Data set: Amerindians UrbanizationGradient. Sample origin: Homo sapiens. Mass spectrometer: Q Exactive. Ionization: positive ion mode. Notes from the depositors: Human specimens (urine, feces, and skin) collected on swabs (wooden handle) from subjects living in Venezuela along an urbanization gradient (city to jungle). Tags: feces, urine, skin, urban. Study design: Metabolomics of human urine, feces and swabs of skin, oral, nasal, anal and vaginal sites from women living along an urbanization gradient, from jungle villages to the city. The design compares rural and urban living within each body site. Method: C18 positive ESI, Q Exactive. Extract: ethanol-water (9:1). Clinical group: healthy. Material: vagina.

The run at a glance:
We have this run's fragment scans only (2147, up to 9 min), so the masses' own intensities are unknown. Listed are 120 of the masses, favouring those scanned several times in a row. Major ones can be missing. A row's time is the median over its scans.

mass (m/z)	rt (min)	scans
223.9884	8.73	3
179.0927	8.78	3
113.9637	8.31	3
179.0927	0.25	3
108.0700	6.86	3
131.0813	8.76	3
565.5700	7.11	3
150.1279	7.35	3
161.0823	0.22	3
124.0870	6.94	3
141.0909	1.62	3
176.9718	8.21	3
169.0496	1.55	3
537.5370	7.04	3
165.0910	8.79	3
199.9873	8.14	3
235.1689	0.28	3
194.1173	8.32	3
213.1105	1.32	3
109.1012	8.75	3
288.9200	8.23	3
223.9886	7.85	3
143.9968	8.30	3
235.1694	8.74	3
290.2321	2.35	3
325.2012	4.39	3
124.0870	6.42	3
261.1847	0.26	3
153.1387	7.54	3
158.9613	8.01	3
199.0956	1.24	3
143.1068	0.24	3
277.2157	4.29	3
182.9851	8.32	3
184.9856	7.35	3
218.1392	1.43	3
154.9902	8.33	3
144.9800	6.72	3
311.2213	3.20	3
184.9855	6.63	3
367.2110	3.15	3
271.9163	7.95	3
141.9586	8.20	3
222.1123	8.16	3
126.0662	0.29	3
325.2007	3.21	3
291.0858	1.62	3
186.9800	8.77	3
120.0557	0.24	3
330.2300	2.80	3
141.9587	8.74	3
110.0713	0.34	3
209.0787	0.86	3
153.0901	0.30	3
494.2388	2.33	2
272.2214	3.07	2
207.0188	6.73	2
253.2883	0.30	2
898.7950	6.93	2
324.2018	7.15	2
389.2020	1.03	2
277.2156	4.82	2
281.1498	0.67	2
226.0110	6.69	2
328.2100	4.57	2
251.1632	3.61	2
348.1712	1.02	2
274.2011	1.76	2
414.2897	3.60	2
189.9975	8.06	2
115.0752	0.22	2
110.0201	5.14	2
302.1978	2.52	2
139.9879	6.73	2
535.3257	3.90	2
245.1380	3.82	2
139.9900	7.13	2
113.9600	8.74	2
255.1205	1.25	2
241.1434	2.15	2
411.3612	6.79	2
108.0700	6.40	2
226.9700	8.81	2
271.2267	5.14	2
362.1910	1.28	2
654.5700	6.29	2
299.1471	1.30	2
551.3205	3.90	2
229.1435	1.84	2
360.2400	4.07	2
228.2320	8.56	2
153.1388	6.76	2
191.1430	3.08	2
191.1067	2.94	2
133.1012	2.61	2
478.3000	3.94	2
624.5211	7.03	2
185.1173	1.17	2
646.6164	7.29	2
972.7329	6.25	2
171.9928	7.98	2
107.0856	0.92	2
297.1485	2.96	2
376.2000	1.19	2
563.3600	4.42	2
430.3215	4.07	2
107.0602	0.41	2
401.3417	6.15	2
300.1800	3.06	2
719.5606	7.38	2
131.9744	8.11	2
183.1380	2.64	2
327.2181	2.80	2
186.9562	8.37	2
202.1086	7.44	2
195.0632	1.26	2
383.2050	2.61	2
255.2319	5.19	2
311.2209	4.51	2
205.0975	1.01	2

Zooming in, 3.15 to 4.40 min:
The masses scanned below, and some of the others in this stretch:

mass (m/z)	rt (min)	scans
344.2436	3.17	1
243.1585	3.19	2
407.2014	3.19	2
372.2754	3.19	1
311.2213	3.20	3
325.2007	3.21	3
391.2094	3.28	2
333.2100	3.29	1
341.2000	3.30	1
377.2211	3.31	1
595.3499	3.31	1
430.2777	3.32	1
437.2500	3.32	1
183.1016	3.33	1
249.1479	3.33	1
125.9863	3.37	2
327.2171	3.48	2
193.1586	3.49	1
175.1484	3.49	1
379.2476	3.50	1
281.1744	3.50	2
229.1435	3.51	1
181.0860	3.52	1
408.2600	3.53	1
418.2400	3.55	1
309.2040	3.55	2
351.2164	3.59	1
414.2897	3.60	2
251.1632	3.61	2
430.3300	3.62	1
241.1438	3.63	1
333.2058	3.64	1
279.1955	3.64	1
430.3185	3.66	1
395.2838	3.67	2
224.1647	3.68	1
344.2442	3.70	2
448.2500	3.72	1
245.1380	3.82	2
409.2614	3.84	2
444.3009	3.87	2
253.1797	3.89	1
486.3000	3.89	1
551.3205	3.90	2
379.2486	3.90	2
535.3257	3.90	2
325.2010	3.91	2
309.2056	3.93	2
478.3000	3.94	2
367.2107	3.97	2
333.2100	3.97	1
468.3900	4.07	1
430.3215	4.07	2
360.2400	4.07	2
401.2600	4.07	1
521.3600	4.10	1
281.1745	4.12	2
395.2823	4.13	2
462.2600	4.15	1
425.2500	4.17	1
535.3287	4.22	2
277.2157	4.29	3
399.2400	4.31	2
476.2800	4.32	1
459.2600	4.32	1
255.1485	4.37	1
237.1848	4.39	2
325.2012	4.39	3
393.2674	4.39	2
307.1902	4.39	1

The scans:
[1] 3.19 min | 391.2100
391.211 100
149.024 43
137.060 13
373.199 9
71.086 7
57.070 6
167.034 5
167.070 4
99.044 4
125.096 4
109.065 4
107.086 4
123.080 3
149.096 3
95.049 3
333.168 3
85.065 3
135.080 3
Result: Tentative composition C20H32NaO6+.
Peaks:
- 57.070: C4H9+
- 71.086: C5H11+
- 85.065: C5H9O+
- 95.049: C6H7O+
- 99.044: C5H7O2+
- 107.086: C8H11+
- 109.065: C7H9O+
- 135.080: C9H11O+
- 137.060: C8H9O2+
- 149.024: C8H5O3+
- 149.096: C10H13O+
- 167.034: C8H7O4+
- 167.070: C9H11O3+
- 333.168: C17H26NaO5+ (loss of C3H6O)
- 373.199: C20H30NaO5+ (loss of H2O)
- 391.211: C20H32NaO6+ (precursor)

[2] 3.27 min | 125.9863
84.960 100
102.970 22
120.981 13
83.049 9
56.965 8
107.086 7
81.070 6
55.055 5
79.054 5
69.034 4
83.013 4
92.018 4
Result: No confident match or formula.

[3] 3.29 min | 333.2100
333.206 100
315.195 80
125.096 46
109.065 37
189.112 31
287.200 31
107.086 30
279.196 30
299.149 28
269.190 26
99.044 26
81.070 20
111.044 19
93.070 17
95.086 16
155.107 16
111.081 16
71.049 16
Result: Low-mass fragments fit 107.086 C8H11+, 95.086 C7H11+, 93.070 C7H9+, 81.070 C6H9+.

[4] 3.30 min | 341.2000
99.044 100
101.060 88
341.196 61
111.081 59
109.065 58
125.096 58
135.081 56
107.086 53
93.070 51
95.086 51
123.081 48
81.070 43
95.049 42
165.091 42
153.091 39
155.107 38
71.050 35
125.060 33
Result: Low-mass fragments fit 107.086 C8H11+, 95.086 C7H11+, 93.070 C7H9+, 81.070 C6H9+, 71.050 C4H7O+. Formula candidates: C16H29N4O2S+, score 0.08.

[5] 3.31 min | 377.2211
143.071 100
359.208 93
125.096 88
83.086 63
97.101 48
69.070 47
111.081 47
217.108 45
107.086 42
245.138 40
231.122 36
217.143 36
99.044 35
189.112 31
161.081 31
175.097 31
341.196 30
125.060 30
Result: Formula candidates: C17H34N2O5P+, score 0.56. The first would be C17H33N2O5P as [M+H]+. If C17H34N2O5P+: peaks explained: 359.208 C17H32N2O4P+, 125.060 C7H9O2+, 111.081 C7H11O+, 107.086 C8H11+, 99.044 C5H7O2+, 97.101 C7H13+, 83.086 C6H11+, 69.070 C5H9+.

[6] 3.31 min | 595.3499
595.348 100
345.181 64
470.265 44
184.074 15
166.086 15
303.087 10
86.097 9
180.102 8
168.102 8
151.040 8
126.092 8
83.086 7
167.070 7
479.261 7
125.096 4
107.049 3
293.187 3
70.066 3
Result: Tentative composition C33H47N4O6+. Class: Tetrapyrroles and derivatives.
Peaks:
- 70.066: C4H8N+
- 83.086: C6H11+
- 86.097: C5H12N+
- 107.049: C7H7O+
- 126.092: C7H12NO+
- 151.040: C8H7O3+
- 166.086: C9H12NO2+
- 167.070: C9H11O3+
- 168.102: C9H14NO2+
- 180.102: C10H14NO2+
- 293.187: C16H25N2O3+
- 345.181: C19H25N2O4+
- 470.265: C26H36N3O5+ (loss of C7H11NO)
- 595.348: C33H47N4O6+ (precursor)

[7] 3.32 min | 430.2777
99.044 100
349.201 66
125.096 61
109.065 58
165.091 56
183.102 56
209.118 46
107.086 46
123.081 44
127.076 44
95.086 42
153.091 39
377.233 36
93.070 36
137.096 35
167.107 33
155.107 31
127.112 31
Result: Tentative composition C22H40NO7+. This scan alone may not settle the call.
Peaks:
- 93.070: C7H9+
- 95.086: C7H11+
- 99.044: C5H7O2+
- 107.086: C8H11+
- 109.065: C7H9O+
- 127.076: C7H11O2+
- 127.112: C8H15O+
- 137.096: C9H13O+
- 153.091: C9H13O2+
- 155.107: C9H15O2+
- 165.091: C10H13O2+
- 167.107: C10H15O2+
- 183.102: C10H15O3+
- 209.118: C12H17O3+
- 349.201: C20H29O5+
- 377.233: C22H33O5+ (loss of 2 H2O + NH3)

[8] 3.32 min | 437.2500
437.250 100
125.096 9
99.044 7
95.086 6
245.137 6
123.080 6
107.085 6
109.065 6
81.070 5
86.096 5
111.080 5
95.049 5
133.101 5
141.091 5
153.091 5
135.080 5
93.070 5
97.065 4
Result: Low-mass fragments fit 107.085 C8H11+, 95.086 C7H11+, 93.070 C7H9+, 86.096 C5H12N+, 81.070 C6H9+. Possible markers: 86.096 (leucine or isoleucine immonium). Formula candidates: C19H37N2O9+, score 0.44.

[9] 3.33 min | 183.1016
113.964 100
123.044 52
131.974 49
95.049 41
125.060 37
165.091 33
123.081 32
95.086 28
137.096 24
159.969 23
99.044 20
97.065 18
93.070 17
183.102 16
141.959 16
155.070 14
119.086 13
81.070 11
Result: C10H15O3+; most likely C10H14O3 as [M+H]+. No structure assigned.
Peaks:
- 81.070: C6H9+ (loss of C4H6O3)
- 93.070: C7H9+ (loss of C3H6O3)
- 95.049: C6H7O+ (loss of C4H8O2)
- 95.086: C7H11+ (loss of C3H4O3)
- 97.065: C6H9O+ (loss of C4H6O2)
- 99.044: C5H7O2+ (loss of C5H8O)
- 119.086: C9H11+ (loss of CH2O2 + H2O)
- 123.044: C7H7O2+ (loss of C3H8O)
- 125.060: C7H9O2+ (loss of C3H6O)
- 137.096: C9H13O+ (loss of CH2O2)
- 155.070: C8H11O3+ (loss of C2H4)
- 165.091: C10H13O2+ (loss of H2O)
- 183.102: C10H15O3+ (precursor)

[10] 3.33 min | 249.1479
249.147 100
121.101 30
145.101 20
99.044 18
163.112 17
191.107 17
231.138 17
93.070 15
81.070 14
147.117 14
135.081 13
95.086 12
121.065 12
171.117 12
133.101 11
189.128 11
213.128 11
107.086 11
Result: Tentative composition C13H22NaO3+.
Peaks:
- 81.070: C6H9+ (loss of C7H13NaO3)
- 93.070: C7H9+ (loss of C6H13NaO3)
- 95.086: C7H11+ (loss of C6H11NaO3)
- 99.044: C5H7O2+ (loss of C8H15NaO)
- 107.086: C8H11+ (loss of C5H11NaO3)
- 121.065: C8H9O+
- 135.081: C9H11O+
- 145.101: C11H13+
- 147.117: C11H15+
- 163.112: C11H15O+
- 171.117: C13H15+
- 189.128: C13H17O+
- 249.147: C13H22NaO3+ (precursor)

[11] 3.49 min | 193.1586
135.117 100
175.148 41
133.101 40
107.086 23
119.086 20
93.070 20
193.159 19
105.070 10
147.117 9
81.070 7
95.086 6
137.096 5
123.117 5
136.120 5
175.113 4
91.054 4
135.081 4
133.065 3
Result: C13H21O+; most likely C13H20O as [M+H]+. No structure assigned.
Structure candidates for C13H20O [M+H]+, most likely first:
- Ionone, CC(=O)C=CC1C(C)=CCCC1(C)C, p=10%
- 1-(3-methyl-6-prop-1-en-2-ylcyclohex-2-en-1-yl)propan-2-one, C=C(C)C1CCC(C)=CC1CC(C)=O, p=5%
- pseudoionone, CC(=O)C=CC=C(C)CCC=C(C)C, p=4%
- other, p=81%
Peaks:
- 81.070: C6H9+ (loss of C7H12O)
- 93.070: C7H9+ (loss of C6H12O)
- 95.086: C7H11+ (loss of C6H10O)
- 105.070: C8H9+ (loss of C5H12O)
- 107.086: C8H11+ (loss of C5H10O)
- 119.086: C9H11+ (loss of C4H10O)
- 123.117: C9H15+ (loss of C4H6O)
- 135.117: C10H15+ (loss of C3H6O)
- 137.096: C9H13O+ (loss of C4H8)
- 147.117: C11H15+ (loss of C2H6O)
- 175.148: C13H19+ (loss of H2O)
- 193.159: C13H21O+ (precursor)

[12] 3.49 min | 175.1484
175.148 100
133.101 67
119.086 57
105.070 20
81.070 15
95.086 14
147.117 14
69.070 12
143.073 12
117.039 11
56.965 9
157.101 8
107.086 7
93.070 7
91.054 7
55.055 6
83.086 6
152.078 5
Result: Appears at about the same time as scan 11, and together they fit one molecule, C13H20O, as [M+H]+ there and [M+H-H2O]+ here. The ion is then C13H19+.
Peaks:
- 55.055: C4H7+ (loss of C9H12)
- 69.070: C5H9+ (loss of C8H10)
- 81.070: C6H9+ (loss of C7H10)
- 83.086: C6H11+ (loss of C7H8)
- 91.054: C7H7+ (loss of C6H12)
- 93.070: C7H9+ (loss of C6H10)
- 95.086: C7H11+ (loss of C6H8)
- 105.070: C8H9+ (loss of C5H10)
- 107.086: C8H11+ (loss of C5H8)
- 119.086: C9H11+ (loss of C4H8)
- 147.117: C11H15+ (loss of C2H4)
- 175.148: C13H19+ (precursor)

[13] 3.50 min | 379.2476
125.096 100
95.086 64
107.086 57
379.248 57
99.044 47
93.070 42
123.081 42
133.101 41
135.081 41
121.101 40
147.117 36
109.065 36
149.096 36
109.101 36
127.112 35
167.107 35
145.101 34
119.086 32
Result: Ion formula C22H35O5+; adduct and structure open.
Peaks:
- 93.070: C7H9+
- 95.086: C7H11+
- 99.044: C5H7O2+
- 107.086: C8H11+
- 109.065: C7H9O+
- 109.101: C8H13+
- 119.086: C9H11+
- 127.112: C8H15O+
- 135.081: C9H11O+
- 145.101: C11H13+
- 147.117: C11H15+
- 149.096: C10H13O+
- 167.107: C10H15O2+
- 379.248: C22H35O5+ (precursor)

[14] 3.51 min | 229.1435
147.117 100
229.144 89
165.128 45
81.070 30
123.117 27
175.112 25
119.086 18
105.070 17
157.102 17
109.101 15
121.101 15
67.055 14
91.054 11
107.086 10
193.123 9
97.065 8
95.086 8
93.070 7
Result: Lipid FA 12:2;O2 (C12H20O4, [M+H]+), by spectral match.
Peaks:
- 67.055: C5H7+ (loss of C7H14O4)
- 81.070: C6H9+ (loss of C6H12O4)
- 91.054: C7H7+
- 93.070: C7H9+ (loss of C5H12O4)
- 95.086: C7H11+ (loss of C5H10O4)
- 97.065: C6H9O+ (loss of C6H12O3)
- 105.070: C8H9+
- 107.086: C8H11+ (loss of C4H10O4)
- 109.101: C8H13+ (loss of C4H8O4)
- 119.086: C9H11+
- 123.117: C9H15+ (loss of C3H6O4)
- 147.117: C11H15+
- 157.102: C12H13+
- 165.128: C11H17O+ (loss of CH2O2 + H2O)
- 175.112: C12H15O+ (loss of 3 H2O)
- 193.123: C12H17O2+ (loss of 2 H2O)
- 229.144: C12H21O4+ (precursor)

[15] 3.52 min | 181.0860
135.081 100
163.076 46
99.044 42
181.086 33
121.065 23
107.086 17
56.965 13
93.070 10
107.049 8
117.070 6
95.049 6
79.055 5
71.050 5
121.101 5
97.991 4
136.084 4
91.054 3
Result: Ion formula C10H13O3+; adduct and structure open.
Peaks:
- 71.050: C4H7O+ (loss of C6H6O2)
- 79.055: C6H7+ (loss of C4H6O3)
- 93.070: C7H9+ (loss of C3H4O3)
- 95.049: C6H7O+ (loss of C4H6O2)
- 99.044: C5H7O2+ (loss of C5H6O)
- 107.049: C7H7O+ (loss of C3H6O2)
- 107.086: C8H11+ (loss of C2H2O3)
- 117.070: C9H9+ (loss of CH2O2 + H2O)
- 121.065: C8H9O+ (loss of C2H4O2)
- 135.081: C9H11O+ (loss of CH2O2)
- 163.076: C10H11O2+ (loss of H2O)
- 181.086: C10H13O3+ (precursor)

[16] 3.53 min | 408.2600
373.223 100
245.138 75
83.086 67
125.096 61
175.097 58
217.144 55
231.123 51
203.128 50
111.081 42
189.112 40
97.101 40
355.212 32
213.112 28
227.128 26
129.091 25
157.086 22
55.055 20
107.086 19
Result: C19H38NO8+; most likely C19H34O8 as [M+NH4]+. No structure assigned.
Peaks:
- 55.055: C4H7+
- 83.086: C6H11+
- 97.101: C7H13+
- 107.086: C8H11+
- 111.081: C7H11O+
- 129.091: C7H13O2+
- 157.086: C8H13O3+
- 175.097: C8H15O4+
- 189.112: C9H17O4+
- 203.128: C10H19O4+
- 213.112: C11H17O4+
- 217.144: C11H21O4+ (loss of C8H17NO4)
- 231.123: C11H19O5+ (loss of C8H19NO3)
- 245.138: C12H21O5+ (loss of C7H17NO3)
- 355.212: C19H31O6+ (loss of 2 H2O + NH3)
- 373.223: C19H33O7+ (loss of H2O + NH3)

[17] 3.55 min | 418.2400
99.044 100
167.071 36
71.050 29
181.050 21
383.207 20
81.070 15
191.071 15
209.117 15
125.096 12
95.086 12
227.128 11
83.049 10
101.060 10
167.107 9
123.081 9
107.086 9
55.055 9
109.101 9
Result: C20H36NO8+; most likely C20H32O8 as [M+NH4]+. No structure assigned.
Peaks:
- 55.055: C4H7+
- 71.050: C4H7O+
- 81.070: C6H9+
- 83.049: C5H7O+
- 95.086: C7H11+
- 99.044: C5H7O2+
- 101.060: C5H9O2+
- 107.086: C8H11+
- 109.101: C8H13+
- 167.071: C9H11O3+
- 167.107: C10H15O2+
- 181.050: C9H9O4+
- 191.071: C11H11O3+
- 209.117: C12H17O3+
- 227.128: C12H19O4+ (loss of C8H17NO4)
- 383.207: C20H31O7+ (loss of H2O + NH3)

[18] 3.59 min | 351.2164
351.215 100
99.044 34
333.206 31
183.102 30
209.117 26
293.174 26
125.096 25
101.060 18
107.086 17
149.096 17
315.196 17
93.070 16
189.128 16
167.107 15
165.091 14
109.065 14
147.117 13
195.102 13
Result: Ion formula C20H31O5+; adduct and structure open.
Peaks:
- 93.070: C7H9+
- 99.044: C5H7O2+
- 101.060: C5H9O2+
- 107.086: C8H11+
- 109.065: C7H9O+
- 147.117: C11H15+
- 149.096: C10H13O+
- 165.091: C10H13O2+ (loss of C10H18O3)
- 167.107: C10H15O2+ (loss of C10H16O3)
- 183.102: C10H15O3+ (loss of C10H16O2)
- 189.128: C13H17O+ (loss of C7H14O4)
- 195.102: C11H15O3+ (loss of C9H16O2)
- 209.117: C12H17O3+ (loss of C8H14O2)
- 293.174: C17H25O4+ (loss of C3H6O)
- 315.196: C20H27O3+ (loss of 2 H2O)
- 333.206: C20H29O4+ (loss of H2O)
- 351.215: C20H31O5+ (precursor)

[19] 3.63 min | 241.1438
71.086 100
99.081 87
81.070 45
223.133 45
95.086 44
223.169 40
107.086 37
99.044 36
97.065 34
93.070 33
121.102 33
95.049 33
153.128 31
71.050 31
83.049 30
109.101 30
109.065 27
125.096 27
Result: Ion formula C13H21O4+; adduct and structure open.
Peaks:
- 71.050: C4H7O+ (loss of C9H14O3)
- 71.086: C5H11+ (loss of C8H10O4)
- 81.070: C6H9+ (loss of C7H12O4)
- 83.049: C5H7O+ (loss of C8H14O3)
- 93.070: C7H9+ (loss of C6H12O4)
- 95.049: C6H7O+ (loss of C7H14O3)
- 95.086: C7H11+ (loss of C6H10O4)
- 97.065: C6H9O+ (loss of C7H12O3)
- 99.044: C5H7O2+ (loss of C8H14O2)
- 99.081: C6H11O+ (loss of C7H10O3)
- 107.086: C8H11+ (loss of C5H10O4)
- 109.065: C7H9O+ (loss of C6H12O3)
- 109.101: C8H13+ (loss of C5H8O4)
- 153.128: C10H17O+ (loss of C3H4O3)
- 223.133: C13H19O3+ (loss of H2O)

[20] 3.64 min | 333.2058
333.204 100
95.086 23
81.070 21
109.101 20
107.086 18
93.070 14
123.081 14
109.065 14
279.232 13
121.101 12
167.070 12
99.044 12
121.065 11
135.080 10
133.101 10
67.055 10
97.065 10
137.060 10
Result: Ion formula C20H29O4+; adduct and structure open.
Peaks:
- 67.055: C5H7+
- 81.070: C6H9+
- 93.070: C7H9+
- 95.086: C7H11+
- 97.065: C6H9O+
- 99.044: C5H7O2+
- 107.086: C8H11+
- 109.065: C7H9O+
- 109.101: C8H13+
- 121.065: C8H9O+
- 135.080: C9H11O+ (loss of C11H18O3)
- 137.060: C8H9O2+ (loss of C12H20O2)
- 167.070: C9H11O3+ (loss of C11H18O)
- 333.204: C20H29O4+ (precursor)

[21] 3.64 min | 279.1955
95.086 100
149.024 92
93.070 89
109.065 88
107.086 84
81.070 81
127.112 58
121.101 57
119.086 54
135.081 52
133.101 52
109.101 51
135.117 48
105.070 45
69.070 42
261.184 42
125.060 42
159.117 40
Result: C17H27O3+; most likely C17H26O3 as [M+H]+. No structure assigned.
Peaks:
- 69.070: C5H9+
- 81.070: C6H9+ (loss of C11H18O3)
- 93.070: C7H9+ (loss of C10H18O3)
- 95.086: C7H11+ (loss of C10H16O3)
- 105.070: C8H9+ (loss of C9H18O3)
- 107.086: C8H11+ (loss of C9H16O3)
- 109.065: C7H9O+ (loss of C10H18O2)
- 109.101: C8H13+ (loss of C9H14O3)
- 119.086: C9H11+ (loss of C8H16O3)
- 125.060: C7H9O2+ (loss of C10H18O)
- 127.112: C8H15O+ (loss of C9H12O2)
- 135.081: C9H11O+ (loss of C8H16O2)
- 135.117: C10H15+ (loss of C7H12O3)
- 159.117: C12H15+ (loss of C5H12O3)
- 261.184: C17H25O2+ (loss of H2O)

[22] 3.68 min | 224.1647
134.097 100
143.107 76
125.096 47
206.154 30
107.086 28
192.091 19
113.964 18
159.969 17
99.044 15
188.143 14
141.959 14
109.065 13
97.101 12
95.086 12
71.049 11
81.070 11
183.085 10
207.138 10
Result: Ion formula C13H22NO2+; adduct and structure open.
Peaks:
- 71.049: C4H7O+ (loss of C9H15NO)
- 81.070: C6H9+ (loss of C7H13NO2)
- 95.086: C7H11+ (loss of C6H11NO2)
- 97.101: C7H13+ (loss of C6H9NO2)
- 99.044: C5H7O2+ (loss of C8H15N)
- 107.086: C8H11+ (loss of C5H11NO2)
- 109.065: C7H9O+ (loss of C6H13NO)
- 134.097: C9H12N+ (loss of C4H10O2)
- 143.107: C8H15O2+ (loss of C5H7N)
- 188.143: C13H18N+ (loss of 2 H2O)
- 206.154: C13H20NO+ (loss of H2O)
- 207.138: C13H19O2+ (loss of NH3)

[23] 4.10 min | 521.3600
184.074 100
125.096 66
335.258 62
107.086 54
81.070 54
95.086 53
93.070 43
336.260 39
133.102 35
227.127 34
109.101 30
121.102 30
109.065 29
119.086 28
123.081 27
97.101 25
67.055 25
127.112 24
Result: Low-mass fragments fit 119.086 C9H11+, 109.101 C8H13+, 109.065 C7H9O+, 107.086 C8H11+, 97.101 C7H13+, 95.086 C7H11+, 93.070 C7H9+, 81.070 C6H9+, 67.055 C5H7+. Formula candidates: C29H49N2O6+, score 0.14.

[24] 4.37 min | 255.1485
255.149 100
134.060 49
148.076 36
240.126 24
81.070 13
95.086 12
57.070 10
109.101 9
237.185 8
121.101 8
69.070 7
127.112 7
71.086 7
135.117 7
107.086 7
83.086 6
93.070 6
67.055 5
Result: Tentative composition C16H19N2O+. This spectrum alone may not be enough to confirm it.
Peaks:
- 57.070: C4H9+ (loss of C12H10N2O)
- 67.055: C5H7+ (loss of C11H12N2O)
- 69.070: C5H9+ (loss of C11H10N2O)
- 71.086: C5H11+ (loss of C11H8N2O)
- 81.070: C6H9+ (loss of C10H10N2O)
- 83.086: C6H11+ (loss of C10H8N2O)
- 93.070: C7H9+ (loss of C9H10N2O)
- 95.086: C7H11+ (loss of C9H8N2O)
- 107.086: C8H11+ (loss of C8H8N2O)
- 109.101: C8H13+ (loss of C8H6N2O)
- 127.112: C8H15O+ (loss of C8H4N2)
- 134.060: C8H8NO+ (loss of C8H11N)
- 135.117: C10H15+ (loss of C6H4N2O)
- 148.076: C9H10NO+ (loss of C7H9N)
- 240.126: C15H16N2O+•
- 255.149: C16H19N2O+ (precursor)

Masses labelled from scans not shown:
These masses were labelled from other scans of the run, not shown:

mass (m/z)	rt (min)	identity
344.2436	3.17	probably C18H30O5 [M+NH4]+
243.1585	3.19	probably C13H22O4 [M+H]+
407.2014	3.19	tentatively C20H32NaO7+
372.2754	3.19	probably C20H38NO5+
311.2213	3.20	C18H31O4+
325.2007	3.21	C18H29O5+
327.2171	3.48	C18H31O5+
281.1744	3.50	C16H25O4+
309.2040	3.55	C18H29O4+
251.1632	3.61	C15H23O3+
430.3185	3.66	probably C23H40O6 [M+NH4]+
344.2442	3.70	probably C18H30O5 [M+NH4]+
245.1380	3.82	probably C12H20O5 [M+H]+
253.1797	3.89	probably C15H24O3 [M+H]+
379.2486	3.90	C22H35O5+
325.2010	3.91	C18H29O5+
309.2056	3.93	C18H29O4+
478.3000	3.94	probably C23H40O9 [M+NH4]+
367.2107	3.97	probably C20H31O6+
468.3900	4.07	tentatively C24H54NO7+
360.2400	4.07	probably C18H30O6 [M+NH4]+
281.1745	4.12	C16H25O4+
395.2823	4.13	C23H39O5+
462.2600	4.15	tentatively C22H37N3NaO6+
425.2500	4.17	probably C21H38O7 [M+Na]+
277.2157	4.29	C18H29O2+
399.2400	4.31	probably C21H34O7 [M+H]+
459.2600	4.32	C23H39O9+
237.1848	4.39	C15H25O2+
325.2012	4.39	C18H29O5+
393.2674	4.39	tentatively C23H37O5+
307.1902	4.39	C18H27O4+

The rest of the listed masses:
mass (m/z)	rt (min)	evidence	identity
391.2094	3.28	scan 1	tentatively C20H32NaO6+
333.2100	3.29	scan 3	no label
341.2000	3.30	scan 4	no label
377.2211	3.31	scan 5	no label
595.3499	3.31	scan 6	tentatively C33H47N4O6+
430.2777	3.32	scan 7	tentatively C22H40NO7+
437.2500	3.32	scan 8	no label
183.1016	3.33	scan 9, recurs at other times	probably C10H14O3 [M+H]+ (perhaps background, or a peak's tail)
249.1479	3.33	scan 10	tentatively C13H22NaO3+
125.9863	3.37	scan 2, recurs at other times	no label (perhaps background, or a peak's tail)
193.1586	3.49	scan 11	probably C13H20O [M+H]+
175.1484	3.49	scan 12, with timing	probably [M+H-H2O]+ of the molecule that gives 193.1586 (C13H20O)
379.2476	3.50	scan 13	C22H35O5+
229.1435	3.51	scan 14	putatively FA 12:2;O2, C12H20O4 [M+H]+
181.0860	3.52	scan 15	C10H13O3+
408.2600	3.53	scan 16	probably C19H34O8 [M+NH4]+
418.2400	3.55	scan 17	probably C20H32O8 [M+NH4]+
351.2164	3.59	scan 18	C20H31O5+
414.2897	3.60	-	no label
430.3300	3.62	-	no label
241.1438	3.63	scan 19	C13H21O4+
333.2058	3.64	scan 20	C20H29O4+
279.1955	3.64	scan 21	probably C17H26O3 [M+H]+
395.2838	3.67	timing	probably [M+H-H2O]+ of the molecule that gives 430.3185 (C23H40O6)
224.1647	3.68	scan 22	C13H22NO2+
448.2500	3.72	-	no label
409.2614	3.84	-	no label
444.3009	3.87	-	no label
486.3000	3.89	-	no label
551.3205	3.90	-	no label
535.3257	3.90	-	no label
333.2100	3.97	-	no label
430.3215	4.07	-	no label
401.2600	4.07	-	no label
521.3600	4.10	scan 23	no label
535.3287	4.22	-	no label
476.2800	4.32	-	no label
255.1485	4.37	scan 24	tentatively C16H19N2O+

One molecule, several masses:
- At 3.49 min, 2 masses probably come from one molecule, C13H20O: 193.1586 [M+H]+ and 175.1484 [M+H-H2O]+.
- At 3.66 min, 2 masses probably come from one molecule, C23H40O6: 430.3185 [M+NH4]+ and 395.2838 [M+H-H2O]+.